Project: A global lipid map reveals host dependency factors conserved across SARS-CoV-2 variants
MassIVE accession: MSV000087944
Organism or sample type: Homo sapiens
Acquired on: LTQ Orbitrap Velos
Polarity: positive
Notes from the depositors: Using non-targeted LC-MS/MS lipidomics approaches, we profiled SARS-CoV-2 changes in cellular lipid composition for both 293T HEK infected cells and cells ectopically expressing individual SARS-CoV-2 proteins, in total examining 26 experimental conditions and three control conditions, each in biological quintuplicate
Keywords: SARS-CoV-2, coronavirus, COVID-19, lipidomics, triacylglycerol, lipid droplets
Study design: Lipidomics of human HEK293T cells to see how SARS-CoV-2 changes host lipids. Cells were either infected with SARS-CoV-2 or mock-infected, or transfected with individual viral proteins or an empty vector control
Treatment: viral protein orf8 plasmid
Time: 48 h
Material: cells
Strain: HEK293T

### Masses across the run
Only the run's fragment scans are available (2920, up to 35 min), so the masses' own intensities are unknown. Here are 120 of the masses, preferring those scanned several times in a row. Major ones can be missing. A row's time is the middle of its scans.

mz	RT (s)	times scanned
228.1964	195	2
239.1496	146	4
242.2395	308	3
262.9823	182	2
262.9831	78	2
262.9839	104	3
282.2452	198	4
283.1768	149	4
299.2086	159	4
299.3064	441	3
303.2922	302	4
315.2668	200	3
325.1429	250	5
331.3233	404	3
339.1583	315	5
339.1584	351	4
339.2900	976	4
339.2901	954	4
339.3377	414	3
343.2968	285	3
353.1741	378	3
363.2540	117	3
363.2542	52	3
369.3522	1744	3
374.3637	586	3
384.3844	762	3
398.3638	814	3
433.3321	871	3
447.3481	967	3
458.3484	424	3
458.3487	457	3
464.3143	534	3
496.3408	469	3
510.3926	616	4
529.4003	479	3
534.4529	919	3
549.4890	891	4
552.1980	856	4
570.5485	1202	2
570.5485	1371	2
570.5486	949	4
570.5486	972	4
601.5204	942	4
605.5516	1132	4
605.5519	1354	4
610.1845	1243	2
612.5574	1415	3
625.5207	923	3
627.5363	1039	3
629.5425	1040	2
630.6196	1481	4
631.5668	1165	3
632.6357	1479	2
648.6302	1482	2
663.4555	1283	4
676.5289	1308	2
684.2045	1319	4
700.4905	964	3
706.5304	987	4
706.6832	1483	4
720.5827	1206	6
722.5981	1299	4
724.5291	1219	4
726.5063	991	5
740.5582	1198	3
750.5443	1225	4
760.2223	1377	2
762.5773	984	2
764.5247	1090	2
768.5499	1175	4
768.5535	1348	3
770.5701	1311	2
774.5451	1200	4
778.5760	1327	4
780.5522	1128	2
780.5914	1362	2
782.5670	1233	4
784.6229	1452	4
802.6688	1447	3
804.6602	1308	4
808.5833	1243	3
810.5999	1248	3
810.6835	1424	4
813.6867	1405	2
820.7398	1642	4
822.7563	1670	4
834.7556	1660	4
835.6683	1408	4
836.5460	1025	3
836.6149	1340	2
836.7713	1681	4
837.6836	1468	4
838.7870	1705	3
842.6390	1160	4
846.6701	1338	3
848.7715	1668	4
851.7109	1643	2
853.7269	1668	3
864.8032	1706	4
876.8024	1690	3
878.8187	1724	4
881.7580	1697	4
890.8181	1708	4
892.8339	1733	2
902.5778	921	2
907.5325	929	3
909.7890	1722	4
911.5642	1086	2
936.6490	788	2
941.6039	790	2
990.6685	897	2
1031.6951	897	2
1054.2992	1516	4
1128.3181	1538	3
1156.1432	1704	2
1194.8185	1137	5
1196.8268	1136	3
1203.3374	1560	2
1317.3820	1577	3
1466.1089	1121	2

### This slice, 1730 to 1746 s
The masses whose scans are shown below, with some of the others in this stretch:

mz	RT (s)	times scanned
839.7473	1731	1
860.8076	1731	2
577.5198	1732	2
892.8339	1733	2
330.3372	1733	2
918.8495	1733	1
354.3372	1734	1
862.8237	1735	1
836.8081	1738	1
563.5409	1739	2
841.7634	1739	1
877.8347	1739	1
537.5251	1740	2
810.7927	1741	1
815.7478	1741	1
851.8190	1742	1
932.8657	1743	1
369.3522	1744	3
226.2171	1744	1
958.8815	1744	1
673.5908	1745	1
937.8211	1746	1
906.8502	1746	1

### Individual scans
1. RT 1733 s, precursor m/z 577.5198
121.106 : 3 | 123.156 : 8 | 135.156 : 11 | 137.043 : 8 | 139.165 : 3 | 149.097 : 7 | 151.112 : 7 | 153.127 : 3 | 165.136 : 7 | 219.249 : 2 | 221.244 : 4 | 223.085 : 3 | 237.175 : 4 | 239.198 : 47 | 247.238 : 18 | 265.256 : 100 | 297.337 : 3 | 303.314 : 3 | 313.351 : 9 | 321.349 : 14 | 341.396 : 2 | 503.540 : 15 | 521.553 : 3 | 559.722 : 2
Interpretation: Tentative composition C37H69O4+. Some main peaks are unassigned, so the spectrum may be mixed.

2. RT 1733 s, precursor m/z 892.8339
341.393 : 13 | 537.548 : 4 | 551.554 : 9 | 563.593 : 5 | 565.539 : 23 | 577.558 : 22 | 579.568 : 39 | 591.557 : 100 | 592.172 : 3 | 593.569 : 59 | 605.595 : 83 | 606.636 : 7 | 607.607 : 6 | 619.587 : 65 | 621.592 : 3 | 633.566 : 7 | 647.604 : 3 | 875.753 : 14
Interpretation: Composition C56H110NO6+; not identified further.

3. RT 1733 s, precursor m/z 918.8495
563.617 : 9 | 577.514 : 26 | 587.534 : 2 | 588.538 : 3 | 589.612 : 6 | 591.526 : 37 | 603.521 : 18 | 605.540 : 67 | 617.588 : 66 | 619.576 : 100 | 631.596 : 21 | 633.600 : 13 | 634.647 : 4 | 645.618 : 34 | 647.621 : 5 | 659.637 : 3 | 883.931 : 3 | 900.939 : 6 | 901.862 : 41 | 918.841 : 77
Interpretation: No formula scored well. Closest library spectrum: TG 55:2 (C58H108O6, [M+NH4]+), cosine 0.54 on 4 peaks; too weak to name it.

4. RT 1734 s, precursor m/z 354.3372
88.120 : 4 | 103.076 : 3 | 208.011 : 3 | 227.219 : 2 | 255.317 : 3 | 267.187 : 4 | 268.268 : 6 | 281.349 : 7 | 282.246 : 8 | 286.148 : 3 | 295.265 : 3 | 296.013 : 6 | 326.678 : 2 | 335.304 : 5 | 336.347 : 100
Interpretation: Composition C22H44NO2+; not identified further. This scan alone may not settle the call. Some main peaks are unassigned, so the spectrum may be mixed.

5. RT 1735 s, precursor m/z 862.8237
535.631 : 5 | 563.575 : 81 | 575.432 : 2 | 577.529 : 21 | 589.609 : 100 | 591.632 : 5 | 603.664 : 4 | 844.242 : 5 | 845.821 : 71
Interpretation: Tentative composition C55H108NO5+.
Peak formulas, by exact mass:
  563.575: C38H75O2+

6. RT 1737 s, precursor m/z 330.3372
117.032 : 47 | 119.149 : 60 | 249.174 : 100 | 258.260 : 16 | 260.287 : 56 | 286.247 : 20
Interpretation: Tentative composition C20H44NO2+. Some main peaks are unassigned, so the spectrum may be mixed.

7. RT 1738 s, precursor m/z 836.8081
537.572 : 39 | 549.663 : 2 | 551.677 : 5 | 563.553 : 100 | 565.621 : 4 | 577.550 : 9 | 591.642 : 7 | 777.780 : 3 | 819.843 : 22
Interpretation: Composition C53H106NO5+; not identified further. This scan alone may not settle the call.

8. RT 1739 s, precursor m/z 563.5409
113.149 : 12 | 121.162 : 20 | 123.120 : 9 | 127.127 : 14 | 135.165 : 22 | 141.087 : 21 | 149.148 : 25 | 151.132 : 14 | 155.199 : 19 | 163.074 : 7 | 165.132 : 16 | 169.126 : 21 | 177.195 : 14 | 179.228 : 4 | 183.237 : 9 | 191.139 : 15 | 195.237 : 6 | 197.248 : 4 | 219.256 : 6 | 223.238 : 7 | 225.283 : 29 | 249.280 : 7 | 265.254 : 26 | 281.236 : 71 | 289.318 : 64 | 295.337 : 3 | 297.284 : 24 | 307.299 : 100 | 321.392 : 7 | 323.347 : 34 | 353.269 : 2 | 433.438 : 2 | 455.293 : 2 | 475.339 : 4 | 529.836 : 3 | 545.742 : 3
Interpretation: Tentative composition C37H71O3+. Some main peaks are unassigned, so the spectrum may be mixed.

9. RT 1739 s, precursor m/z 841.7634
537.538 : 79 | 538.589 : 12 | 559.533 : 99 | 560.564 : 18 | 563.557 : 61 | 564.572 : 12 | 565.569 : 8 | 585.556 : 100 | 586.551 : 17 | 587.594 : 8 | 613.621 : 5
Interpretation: Tentative composition C53H102NaO5+. Another ion of the same compound would help confirm this.

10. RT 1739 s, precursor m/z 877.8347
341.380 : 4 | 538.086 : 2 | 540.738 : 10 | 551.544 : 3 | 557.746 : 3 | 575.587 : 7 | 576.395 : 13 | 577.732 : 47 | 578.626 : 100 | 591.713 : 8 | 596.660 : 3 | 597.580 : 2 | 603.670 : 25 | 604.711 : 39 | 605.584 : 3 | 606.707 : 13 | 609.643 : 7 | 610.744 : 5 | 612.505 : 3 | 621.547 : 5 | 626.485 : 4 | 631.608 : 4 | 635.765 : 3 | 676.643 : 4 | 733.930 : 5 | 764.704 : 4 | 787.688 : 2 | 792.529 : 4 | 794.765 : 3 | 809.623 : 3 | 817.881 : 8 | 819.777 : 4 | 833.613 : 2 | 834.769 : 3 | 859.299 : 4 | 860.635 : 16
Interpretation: Tentative composition C55H109N2O5+. This scan alone may not settle the call.

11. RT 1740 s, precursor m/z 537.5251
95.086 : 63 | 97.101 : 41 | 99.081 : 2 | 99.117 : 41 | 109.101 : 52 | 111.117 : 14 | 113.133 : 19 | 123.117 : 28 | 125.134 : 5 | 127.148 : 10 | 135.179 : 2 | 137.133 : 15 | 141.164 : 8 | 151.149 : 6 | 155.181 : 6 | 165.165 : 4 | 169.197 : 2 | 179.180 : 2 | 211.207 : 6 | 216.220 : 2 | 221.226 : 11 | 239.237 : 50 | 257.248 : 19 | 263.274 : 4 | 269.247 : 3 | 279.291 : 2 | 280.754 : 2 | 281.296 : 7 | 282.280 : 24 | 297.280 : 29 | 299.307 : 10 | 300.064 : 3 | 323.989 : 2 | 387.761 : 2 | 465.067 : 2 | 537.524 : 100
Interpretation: Candidate ion formulas, none certain: C35H69O3+, score 0.65. Top candidate: [M+H]+ of C35H68O3. Assuming C35H69O3+: peaks explained: 297.280 C19H37O2+, 269.247 C17H33O2+, 263.274 C19H35+, 257.248 C16H33O2+, 239.237 C16H31O+, 221.226 C16H29+, 165.165 C12H21+, 151.149 C11H19+, 141.164 C10H21+, 137.133 C10H17+, 127.148 C9H19+, 125.134 C9H17+, 123.117 C9H15+, 113.133 C8H17+, 111.117 C8H15+, 109.101 C8H13+, 99.117 C7H15+, 97.101 C7H13+, 95.086 C7H11+. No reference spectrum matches.

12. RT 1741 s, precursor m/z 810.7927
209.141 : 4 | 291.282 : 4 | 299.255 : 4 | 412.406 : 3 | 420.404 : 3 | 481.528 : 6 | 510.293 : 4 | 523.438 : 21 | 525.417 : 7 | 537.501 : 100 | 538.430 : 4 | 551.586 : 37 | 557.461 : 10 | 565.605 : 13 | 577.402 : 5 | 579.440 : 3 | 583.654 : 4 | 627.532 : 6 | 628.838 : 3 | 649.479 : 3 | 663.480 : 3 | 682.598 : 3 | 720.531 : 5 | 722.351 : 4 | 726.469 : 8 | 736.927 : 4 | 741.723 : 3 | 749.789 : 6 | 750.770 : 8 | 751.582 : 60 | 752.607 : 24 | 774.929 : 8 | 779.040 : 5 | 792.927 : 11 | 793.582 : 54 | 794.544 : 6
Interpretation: Tentative composition C51H104NO5+. Some main peaks are unassigned, so the spectrum may be mixed.

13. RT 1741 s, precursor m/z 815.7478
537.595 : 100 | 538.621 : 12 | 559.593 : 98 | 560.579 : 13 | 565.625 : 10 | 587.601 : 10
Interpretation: Tentative composition C51H100NaO5+. Another ion of the same compound would help confirm this.

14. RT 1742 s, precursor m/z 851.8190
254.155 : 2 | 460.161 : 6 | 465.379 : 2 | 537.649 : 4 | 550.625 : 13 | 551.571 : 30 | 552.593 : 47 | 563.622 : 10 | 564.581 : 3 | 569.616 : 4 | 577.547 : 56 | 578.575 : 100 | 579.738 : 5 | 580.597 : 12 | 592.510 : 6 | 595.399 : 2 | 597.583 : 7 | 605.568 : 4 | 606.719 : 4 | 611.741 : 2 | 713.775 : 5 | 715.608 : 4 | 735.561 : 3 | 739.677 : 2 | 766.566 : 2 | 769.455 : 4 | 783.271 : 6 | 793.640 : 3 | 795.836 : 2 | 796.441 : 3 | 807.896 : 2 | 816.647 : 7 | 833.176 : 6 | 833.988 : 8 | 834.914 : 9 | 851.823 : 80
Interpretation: Tentative composition C53H107N2O5+. This scan alone may not settle the call.

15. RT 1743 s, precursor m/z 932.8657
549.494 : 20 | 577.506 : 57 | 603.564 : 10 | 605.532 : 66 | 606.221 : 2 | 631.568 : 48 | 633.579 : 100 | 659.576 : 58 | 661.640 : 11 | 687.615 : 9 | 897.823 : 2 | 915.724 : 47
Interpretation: Composition C59H114NO6+; not identified further.

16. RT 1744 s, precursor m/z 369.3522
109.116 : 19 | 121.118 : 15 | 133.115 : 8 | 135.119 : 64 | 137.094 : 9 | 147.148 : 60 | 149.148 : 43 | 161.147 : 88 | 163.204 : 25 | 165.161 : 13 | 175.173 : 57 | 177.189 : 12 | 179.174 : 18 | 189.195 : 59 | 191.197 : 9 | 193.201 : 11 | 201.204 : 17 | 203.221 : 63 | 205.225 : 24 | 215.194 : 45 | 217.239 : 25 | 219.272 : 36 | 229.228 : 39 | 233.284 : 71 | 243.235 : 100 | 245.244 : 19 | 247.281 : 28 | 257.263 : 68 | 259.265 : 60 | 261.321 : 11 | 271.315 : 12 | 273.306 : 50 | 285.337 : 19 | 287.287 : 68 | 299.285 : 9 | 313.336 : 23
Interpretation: Composition C27H45+; not identified further. This scan alone may not settle the call. Some main peaks are unassigned, so the spectrum may be mixed.

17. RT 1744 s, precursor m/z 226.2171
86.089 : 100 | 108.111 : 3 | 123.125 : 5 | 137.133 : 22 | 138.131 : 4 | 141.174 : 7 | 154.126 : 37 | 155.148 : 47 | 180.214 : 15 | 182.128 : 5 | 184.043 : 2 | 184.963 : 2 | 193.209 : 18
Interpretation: Tentative composition C14H28NO+. This scan alone may not settle the call. Some main peaks are unassigned, so the spectrum may be mixed.

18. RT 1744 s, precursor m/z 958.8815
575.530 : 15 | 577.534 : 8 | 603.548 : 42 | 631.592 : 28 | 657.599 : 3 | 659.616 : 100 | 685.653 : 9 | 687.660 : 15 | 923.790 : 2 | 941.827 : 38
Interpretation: Tentative composition C61H116NO6+. This scan alone may not settle the call.

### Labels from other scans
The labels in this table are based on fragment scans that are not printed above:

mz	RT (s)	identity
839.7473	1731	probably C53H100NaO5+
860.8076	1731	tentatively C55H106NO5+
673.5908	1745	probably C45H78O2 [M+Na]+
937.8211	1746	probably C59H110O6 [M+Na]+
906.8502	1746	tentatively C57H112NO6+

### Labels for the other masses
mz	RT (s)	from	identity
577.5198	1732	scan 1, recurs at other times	tentatively C37H69O4+ (the spectrum may be mixed) (perhaps background, or a peak's tail)
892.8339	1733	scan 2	probably C56H110NO6+
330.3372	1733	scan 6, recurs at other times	tentatively C20H44NO2+ (the spectrum may be mixed) (perhaps background, or a peak's tail)
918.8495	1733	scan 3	unassigned
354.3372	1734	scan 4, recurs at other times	probably C22H44NO2+ (the spectrum may be mixed) (perhaps background, or a peak's tail)
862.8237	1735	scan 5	tentatively C55H108NO5+
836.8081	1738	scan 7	probably C53H106NO5+
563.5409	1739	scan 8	tentatively C37H71O3+ (the spectrum may be mixed)
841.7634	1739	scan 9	tentatively C53H102NaO5+
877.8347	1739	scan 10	tentatively C55H109N2O5+
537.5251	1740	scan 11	unassigned
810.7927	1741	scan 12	tentatively C51H104NO5+ (the spectrum may be mixed)
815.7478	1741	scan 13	tentatively C51H100NaO5+
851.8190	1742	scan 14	tentatively C53H107N2O5+
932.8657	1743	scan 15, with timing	probably [M+NH4]+ of the molecule that gives 937.8211 (C59H110O6)
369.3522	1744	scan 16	probably C27H45+ (the spectrum may be mixed)
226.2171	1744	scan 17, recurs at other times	tentatively C14H28NO+ (the spectrum may be mixed) (perhaps background, or a peak's tail)
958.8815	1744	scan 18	tentatively C61H116NO6+

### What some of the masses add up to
- At 1746 s, 2 masses probably come from one molecule, C59H110O6: 937.8211 [M+Na]+ and 932.8657 [M+NH4]+.